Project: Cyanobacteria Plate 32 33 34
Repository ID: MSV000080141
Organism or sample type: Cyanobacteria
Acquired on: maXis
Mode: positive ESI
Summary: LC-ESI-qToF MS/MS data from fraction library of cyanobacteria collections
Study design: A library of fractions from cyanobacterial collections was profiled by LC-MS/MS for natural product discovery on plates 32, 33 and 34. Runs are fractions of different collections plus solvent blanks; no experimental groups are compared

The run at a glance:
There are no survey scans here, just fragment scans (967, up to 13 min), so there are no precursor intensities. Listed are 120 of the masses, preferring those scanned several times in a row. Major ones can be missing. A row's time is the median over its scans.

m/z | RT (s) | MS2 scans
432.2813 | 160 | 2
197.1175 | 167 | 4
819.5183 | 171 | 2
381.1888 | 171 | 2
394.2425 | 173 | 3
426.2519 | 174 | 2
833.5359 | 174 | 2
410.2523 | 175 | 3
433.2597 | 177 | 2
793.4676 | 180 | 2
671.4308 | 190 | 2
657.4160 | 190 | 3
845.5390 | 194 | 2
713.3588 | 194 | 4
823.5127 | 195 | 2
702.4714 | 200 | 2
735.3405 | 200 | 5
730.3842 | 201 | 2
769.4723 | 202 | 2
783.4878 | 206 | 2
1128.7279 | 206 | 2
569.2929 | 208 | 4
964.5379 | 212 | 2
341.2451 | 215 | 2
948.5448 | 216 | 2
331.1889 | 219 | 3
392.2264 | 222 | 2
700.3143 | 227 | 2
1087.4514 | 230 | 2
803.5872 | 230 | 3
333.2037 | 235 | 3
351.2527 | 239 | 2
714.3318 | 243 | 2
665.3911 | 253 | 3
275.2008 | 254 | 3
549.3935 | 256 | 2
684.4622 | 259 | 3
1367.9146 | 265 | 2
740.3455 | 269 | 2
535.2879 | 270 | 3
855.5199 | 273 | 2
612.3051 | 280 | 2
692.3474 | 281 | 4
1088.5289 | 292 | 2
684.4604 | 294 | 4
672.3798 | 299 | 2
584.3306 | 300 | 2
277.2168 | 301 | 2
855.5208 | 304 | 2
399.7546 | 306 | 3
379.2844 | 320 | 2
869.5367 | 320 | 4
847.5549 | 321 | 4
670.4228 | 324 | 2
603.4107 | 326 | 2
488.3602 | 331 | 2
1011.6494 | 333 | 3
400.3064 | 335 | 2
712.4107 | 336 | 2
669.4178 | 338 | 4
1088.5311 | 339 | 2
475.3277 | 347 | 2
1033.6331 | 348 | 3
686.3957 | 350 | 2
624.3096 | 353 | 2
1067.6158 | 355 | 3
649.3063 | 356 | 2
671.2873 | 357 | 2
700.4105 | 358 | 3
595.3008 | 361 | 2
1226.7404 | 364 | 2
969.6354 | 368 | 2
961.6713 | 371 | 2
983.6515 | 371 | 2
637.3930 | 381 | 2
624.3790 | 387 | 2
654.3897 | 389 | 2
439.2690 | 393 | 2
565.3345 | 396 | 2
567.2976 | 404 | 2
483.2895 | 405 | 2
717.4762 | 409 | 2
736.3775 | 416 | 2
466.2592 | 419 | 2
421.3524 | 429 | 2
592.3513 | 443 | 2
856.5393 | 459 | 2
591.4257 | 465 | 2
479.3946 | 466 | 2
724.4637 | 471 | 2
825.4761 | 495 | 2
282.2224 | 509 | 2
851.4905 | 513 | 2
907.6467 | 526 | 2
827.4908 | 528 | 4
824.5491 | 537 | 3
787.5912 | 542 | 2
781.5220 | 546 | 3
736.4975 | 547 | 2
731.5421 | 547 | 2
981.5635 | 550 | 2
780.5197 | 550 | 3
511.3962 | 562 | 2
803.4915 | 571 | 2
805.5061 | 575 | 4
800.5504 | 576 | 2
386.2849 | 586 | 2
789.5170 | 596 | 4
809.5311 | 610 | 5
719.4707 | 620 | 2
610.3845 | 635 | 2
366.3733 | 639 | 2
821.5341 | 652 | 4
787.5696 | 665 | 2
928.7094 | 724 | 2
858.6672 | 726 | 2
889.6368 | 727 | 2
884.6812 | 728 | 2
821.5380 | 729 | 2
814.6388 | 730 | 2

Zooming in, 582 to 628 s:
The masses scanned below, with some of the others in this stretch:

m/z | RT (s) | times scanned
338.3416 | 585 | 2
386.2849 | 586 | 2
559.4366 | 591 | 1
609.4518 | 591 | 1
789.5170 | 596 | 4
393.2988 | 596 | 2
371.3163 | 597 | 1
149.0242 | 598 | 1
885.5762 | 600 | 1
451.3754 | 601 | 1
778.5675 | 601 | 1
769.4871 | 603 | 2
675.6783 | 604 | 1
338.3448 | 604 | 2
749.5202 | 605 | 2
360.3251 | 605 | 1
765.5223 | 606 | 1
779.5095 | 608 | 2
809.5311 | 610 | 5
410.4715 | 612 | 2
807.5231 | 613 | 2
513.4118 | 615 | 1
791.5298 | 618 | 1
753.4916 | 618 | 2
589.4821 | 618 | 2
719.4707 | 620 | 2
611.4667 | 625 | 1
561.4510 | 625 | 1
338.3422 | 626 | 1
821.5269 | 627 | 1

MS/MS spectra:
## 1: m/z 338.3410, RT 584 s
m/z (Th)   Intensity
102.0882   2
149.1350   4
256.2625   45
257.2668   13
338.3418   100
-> Best ion formula, uncertain: C22H44NO+. A better scan would help confirm this. (p = 0.90).
Ranked candidates for C22H43NO [M+H]+: N-cyclohexylhexadecanamide, CCCCCCCCCCCCCCCC(=O)NC1CCCCC1 0.30; other 0.70
Peak assignments: 256.2625 C16H34NO+ (C6H10 lost); 338.3418 C22H44NO+ precursor

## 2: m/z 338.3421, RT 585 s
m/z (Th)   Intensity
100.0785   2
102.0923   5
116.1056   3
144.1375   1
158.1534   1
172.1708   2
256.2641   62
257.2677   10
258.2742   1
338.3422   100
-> Likely N-cyclohexylhexadecanamide, CCCCCCCCCCCCCCCC(=O)NC1CCCCC1 or a close isomer (C22H43NO, [M+H]+). (p = 0.74).
Peak assignments: 102.0923 C5H12NO+; 256.2641 C16H34NO+ (C6H10 lost); 338.3422 C22H44NO+ precursor

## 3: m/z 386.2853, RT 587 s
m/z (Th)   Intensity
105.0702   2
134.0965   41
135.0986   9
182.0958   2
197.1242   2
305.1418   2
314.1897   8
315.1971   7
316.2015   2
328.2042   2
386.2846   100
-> C28H36N+; most likely C28H35N as [M+H]+. No structure assigned. (p = 0.97).
Peak assignments: 134.0965 C9H12N+; 182.0958 C13H12N+; 314.1897 C23H24N+ (C5H12 lost); 315.1971 C23H25N+•; 328.2042 C24H26N+ (C4H10 lost); 386.2846 C28H36N+ precursor

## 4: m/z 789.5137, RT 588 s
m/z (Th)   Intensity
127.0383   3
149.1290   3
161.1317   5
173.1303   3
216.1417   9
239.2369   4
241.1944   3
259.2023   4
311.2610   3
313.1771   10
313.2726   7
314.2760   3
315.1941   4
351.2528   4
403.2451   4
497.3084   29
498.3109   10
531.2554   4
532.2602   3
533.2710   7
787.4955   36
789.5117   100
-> Small ions: 161.1317 C12H17+.

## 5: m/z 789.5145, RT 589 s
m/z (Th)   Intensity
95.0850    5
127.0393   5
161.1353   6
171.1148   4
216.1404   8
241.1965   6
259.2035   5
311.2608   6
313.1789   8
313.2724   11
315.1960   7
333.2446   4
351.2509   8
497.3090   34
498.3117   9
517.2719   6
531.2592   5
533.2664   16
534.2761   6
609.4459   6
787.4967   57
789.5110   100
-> Small ions: 127.0393 C6H7O3+, 95.0850 C7H11+.

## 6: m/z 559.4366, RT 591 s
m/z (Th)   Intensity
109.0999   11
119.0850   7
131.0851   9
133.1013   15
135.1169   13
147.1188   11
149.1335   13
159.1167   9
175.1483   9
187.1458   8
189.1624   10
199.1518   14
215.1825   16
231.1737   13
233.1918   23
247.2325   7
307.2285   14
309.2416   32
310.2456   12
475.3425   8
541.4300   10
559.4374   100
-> Best ion formula, uncertain: C35H59O5+.

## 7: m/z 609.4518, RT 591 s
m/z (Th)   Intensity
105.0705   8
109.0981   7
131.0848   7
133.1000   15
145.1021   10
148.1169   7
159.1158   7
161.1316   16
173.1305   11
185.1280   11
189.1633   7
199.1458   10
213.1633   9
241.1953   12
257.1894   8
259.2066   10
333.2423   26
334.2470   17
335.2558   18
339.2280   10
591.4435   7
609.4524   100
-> Best ion formula, uncertain: C39H61O5+. (p = 0.84).
Peak assignments: 105.0705 C8H9+; 131.0848 C10H11+; 133.1000 C10H13+; 145.1021 C11H13+; 159.1158 C12H15+; 161.1316 C12H17+; 189.1633 C14H21+; 213.1633 C16H21+; 241.1953 C18H25+; 257.1894 C18H25O+; 259.2066 C18H27O+; 333.2423 C21H33O3+; 335.2558 C21H35O3+; 591.4435 C39H59O4+ (H2O lost); 609.4524 C39H61O5+ precursor

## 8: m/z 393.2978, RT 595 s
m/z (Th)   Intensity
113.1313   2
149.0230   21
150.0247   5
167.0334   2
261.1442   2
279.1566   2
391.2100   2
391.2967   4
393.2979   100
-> The ion is C22H42NaO4+. Another ion of the same compound would help confirm this.

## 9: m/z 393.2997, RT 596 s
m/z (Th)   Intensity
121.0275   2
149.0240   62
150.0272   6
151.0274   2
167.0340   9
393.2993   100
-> C22H42NaO4+; most likely C22H42O4 as [M+Na]+. No structure assigned.

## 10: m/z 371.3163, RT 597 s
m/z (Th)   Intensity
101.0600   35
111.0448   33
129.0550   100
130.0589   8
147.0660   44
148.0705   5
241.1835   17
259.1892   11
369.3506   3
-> Appears at about the same time as scan 9, and together they fit one molecule, C22H42O4, as [M+Na]+ there and [M+H]+ here. C22H42O4, [M+H]+: Di(2-ethylhexyl) adipate or an isomer (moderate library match). C(CC)(CCCC)COC(=O)CCCCC(=O)OCC(CC)CCCC.
Peak assignments: 101.0600 C5H9O2+; 111.0448 C6H7O2+; 129.0550 C6H9O3+; 147.0660 C6H11O4+; 259.1892 C14H27O4+

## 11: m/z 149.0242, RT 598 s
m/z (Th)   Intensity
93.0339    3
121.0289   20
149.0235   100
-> The ion is C8H5O3+. (p = 1.00).
Peak assignments: 93.0339 C6H5O+ (C2O2 lost); 121.0289 C7H5O2+ (CO lost); 149.0235 C8H5O3+ precursor

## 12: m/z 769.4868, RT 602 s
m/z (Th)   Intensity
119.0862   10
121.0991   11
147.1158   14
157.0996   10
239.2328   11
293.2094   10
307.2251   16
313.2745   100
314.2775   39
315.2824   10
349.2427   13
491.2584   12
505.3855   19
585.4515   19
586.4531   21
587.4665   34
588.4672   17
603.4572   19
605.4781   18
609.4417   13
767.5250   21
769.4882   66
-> A weak lead: PI 29:0, C38H73O13P, [M+H]+. (p = 0.58).
Peak assignments: 119.0862 C9H11+; 147.1158 C11H15+; 293.2094 C18H29O3+; 307.2251 C19H31O3+; 313.2745 C19H37O3+; 491.2584 C20H44O11P+; 586.4531 C37H63O3P+•; 587.4665 C37H63O5+; 588.4672 C37H65O3P+•; 603.4572 C37H64O4P+; 605.4781 C37H65O6+; 769.4882 C38H74O13P+ precursor

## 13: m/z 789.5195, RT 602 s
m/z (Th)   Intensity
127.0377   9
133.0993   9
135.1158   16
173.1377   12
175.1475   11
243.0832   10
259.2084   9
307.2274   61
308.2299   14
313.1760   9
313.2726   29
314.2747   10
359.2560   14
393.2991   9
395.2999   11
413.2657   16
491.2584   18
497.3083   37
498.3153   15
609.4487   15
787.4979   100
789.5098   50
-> Unknown.

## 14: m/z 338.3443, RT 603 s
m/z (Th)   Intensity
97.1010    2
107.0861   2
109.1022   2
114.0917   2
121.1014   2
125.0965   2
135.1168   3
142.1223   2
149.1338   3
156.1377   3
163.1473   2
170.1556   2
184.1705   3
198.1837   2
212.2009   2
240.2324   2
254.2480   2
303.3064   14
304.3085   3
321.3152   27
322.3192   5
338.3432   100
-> The ion is C22H44NO+. (p = 1.00). Class: Fatty Acyls.
Peak assignments: 97.1010 C7H13+; 107.0861 C8H11+; 109.1022 C8H13+; 114.0917 C6H12NO+; 121.1014 C9H13+; 125.0965 C8H13O+; 135.1168 C10H15+; 142.1223 C8H16NO+; 156.1377 C9H18NO+; 163.1473 C12H19+; 184.1705 C11H22NO+; 212.2009 C13H26NO+; 240.2324 C15H30NO+ (C7H14 lost); 254.2480 C16H32NO+ (C6H12 lost); 303.3064 C22H39+ (H2O + NH3 lost); 321.3152 C22H41O+ (NH3 lost); 338.3432 C22H44NO+ precursor

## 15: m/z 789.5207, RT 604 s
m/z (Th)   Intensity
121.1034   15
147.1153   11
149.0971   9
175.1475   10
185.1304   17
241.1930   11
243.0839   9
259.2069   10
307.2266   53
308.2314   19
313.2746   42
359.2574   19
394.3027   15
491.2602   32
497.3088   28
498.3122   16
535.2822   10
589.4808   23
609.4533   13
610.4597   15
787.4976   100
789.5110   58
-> Mass differences fit C6H12O6 to 609.4533. Small ions: 149.0971 C10H13O+.

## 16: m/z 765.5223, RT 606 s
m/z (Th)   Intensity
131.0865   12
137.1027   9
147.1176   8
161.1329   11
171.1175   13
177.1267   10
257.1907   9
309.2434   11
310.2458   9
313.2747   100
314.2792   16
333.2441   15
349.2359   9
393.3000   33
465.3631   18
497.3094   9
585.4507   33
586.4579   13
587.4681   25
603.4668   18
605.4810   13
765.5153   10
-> Mass differences fit C6H10O5 to 603.4668. Small ions: 171.1175 C13H15+, 161.1329 C12H17+, 147.1176 C11H15+, 131.0865 C10H11+.

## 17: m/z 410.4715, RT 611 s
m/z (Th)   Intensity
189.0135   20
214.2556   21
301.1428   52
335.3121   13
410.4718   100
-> Best ion formula, uncertain: C28H60N+.

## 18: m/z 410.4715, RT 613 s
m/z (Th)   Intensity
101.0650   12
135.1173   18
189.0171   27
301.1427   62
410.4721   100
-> Best ion formula, uncertain: C28H60N+.

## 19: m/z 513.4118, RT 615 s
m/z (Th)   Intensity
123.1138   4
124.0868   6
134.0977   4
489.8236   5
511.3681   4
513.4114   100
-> The ion is C28H58NaO6+. Another ion of the same compound would help confirm this.

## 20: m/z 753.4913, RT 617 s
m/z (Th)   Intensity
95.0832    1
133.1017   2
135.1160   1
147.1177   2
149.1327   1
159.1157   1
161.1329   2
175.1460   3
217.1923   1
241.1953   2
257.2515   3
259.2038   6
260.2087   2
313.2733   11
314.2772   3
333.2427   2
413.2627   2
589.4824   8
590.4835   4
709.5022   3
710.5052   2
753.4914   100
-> A weak lead: PI O-29:1, C38H73O12P, [M+H]+. A better scan would help confirm this. (p = 0.66).
Peak assignments: 133.1017 C10H13+; 135.1160 C10H15+; 147.1177 C11H15+; 149.1327 C11H17+; 159.1157 C12H15+; 161.1329 C12H17+; 241.1953 C18H25+; 259.2038 C18H27O+; 313.2733 C19H37O3+; 333.2427 C21H33O3+; 589.4824 C37H65O5+; 590.4835 C37H67O3P+•; 709.5022 C37H74O10P+ (CO2 lost); 753.4914 C38H74O12P+ precursor

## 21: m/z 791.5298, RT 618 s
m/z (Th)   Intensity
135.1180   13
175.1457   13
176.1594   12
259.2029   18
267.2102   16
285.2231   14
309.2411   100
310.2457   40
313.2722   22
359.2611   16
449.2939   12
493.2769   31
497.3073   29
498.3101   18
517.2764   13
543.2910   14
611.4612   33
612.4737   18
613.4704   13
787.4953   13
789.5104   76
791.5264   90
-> Best ion formula, uncertain: C45H75O11+.

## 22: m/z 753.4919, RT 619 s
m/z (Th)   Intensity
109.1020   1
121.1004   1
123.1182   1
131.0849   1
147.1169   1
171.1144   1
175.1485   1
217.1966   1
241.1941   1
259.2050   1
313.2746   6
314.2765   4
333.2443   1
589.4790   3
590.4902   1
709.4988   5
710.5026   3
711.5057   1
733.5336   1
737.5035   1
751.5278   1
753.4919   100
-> A weak lead: PI O-29:1, C38H73O12P, [M+H]+. A better scan would help confirm this. (p = 0.66).
Peak assignments: 109.1020 C8H13+; 121.1004 C9H13+; 131.0849 C10H11+; 147.1169 C11H15+; 175.1485 C13H19+; 241.1941 C18H25+; 259.2050 C18H27O+; 313.2746 C19H37O3+; 333.2443 C21H33O3+; 589.4790 C37H65O5+; 590.4902 C37H66O5+•; 709.4988 C37H74O10P+ (CO2 lost); 753.4919 C38H74O12P+ precursor

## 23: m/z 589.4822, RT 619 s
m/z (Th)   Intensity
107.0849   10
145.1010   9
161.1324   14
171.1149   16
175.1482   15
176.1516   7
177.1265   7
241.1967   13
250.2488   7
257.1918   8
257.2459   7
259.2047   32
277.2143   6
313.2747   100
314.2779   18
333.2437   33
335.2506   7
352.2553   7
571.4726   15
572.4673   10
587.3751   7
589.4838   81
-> C37H65O5+; most likely C37H64O5 as [M+H]+. No structure assigned. (p = 0.96).
Peak assignments: 107.0849 C8H11+; 145.1010 C11H13+; 161.1324 C12H17+; 175.1482 C13H19+; 177.1265 C12H17O+; 257.2459 C16H33O2+; 259.2047 C18H27O+; 277.2143 C18H29O2+; 313.2747 C19H37O3+; 333.2437 C21H33O3+; 571.4726 C37H63O4+ (H2O lost); 589.4838 C37H65O5+ precursor

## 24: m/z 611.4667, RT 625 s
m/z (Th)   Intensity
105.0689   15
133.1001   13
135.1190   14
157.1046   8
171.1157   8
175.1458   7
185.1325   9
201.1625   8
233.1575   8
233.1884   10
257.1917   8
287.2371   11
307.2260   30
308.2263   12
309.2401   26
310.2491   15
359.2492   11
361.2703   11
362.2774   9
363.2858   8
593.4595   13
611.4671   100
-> Best ion formula, uncertain: C39H63O5+.
Peak assignments: 105.0689 C8H9+; 133.1001 C10H13+; 171.1157 C13H15+; 185.1325 C14H17+; 201.1625 C15H21+; 233.1884 C16H25O+; 287.2371 C20H31O+; 307.2260 C19H31O3+; 309.2401 C19H33O3+; 593.4595 C39H61O4+ (H2O lost); 611.4671 C39H63O5+ precursor

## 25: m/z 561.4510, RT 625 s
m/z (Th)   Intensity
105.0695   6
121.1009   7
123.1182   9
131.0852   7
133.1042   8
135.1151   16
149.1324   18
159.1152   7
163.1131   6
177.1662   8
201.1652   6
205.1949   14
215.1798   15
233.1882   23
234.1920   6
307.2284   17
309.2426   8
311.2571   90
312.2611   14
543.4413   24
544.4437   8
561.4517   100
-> Best ion formula, uncertain: C35H61O5+.
Peak assignments: 105.0695 C8H9+; 121.1009 C9H13+; 131.0852 C10H11+; 149.1324 C11H17+; 205.1949 C15H25+; 215.1798 C16H23+; 307.2284 C19H31O3+; 309.2426 C19H33O3+; 311.2571 C19H35O3+; 543.4413 C35H59O4+ (H2O lost); 561.4517 C35H61O5+ precursor

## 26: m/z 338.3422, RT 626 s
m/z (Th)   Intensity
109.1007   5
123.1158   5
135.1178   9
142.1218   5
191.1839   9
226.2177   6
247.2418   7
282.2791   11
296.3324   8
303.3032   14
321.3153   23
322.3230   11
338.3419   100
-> A weak lead: FA 22:1 amide, C22H43NO, [M+H]+. (p = 0.70).
Peak assignments: 109.1007 C8H13+; 123.1158 C9H15+; 135.1178 C10H15+; 142.1218 C8H16NO+; 226.2177 C14H28NO+; 282.2791 C18H36NO+ (C4H8 lost); 296.3324 C20H42N+ (C2H2O lost); 303.3032 C22H39+ (H2O + NH3 lost); 321.3153 C22H41O+ (NH3 lost); 338.3419 C22H44NO+ precursor

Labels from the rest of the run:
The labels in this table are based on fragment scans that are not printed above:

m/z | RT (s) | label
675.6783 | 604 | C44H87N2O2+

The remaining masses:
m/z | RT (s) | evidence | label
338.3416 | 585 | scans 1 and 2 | likely N-cyclohexylhexadecanamide or an isomer, C22H43NO [M+H]+, usually a lab contaminant
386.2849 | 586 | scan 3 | probably C28H35N [M+H]+
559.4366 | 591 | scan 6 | tentatively C35H59O5+
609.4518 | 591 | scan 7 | tentatively C39H61O5+
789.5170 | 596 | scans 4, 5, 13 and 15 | not assigned
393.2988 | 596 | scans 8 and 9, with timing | probably [M+Na]+ of the molecule that gives 371.3163 (tentatively Di(2-ethylhexyl) adipate or an isomer), usually a lab contaminant
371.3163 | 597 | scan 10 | tentatively Di(2-ethylhexyl) adipate or an isomer, C22H42O4 [M+H]+, usually a lab contaminant
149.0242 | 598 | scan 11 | C8H5O3+
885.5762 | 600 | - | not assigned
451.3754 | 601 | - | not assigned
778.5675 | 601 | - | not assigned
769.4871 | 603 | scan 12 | tentatively PI 29:0, C38H73O13P [M+H]+
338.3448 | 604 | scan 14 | C22H44NO+
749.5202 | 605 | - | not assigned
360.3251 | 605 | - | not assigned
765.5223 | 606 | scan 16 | not assigned
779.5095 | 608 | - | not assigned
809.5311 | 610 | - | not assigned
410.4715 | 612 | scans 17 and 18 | tentatively C28H60N+
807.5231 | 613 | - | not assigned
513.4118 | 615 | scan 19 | probably C28H58NaO6+
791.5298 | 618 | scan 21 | tentatively C45H75O11+
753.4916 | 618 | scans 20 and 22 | tentatively PI O-29:1, C38H73O12P [M+H]+
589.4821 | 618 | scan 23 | probably C37H64O5 [M+H]+
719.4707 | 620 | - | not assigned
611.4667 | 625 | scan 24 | tentatively C39H63O5+
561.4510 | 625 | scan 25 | tentatively C35H61O5+
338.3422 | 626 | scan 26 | tentatively FA 22:1 amide, C22H43NO [M+H]+, usually a lab contaminant
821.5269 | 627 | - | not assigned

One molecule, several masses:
- At 597 s, 2 masses probably come from one molecule, tentatively Di(2-ethylhexyl) adipate or an isomer (C22H42O4), usually a lab contaminant: 371.3163 [M+H]+ and 393.2988 [M+Na]+.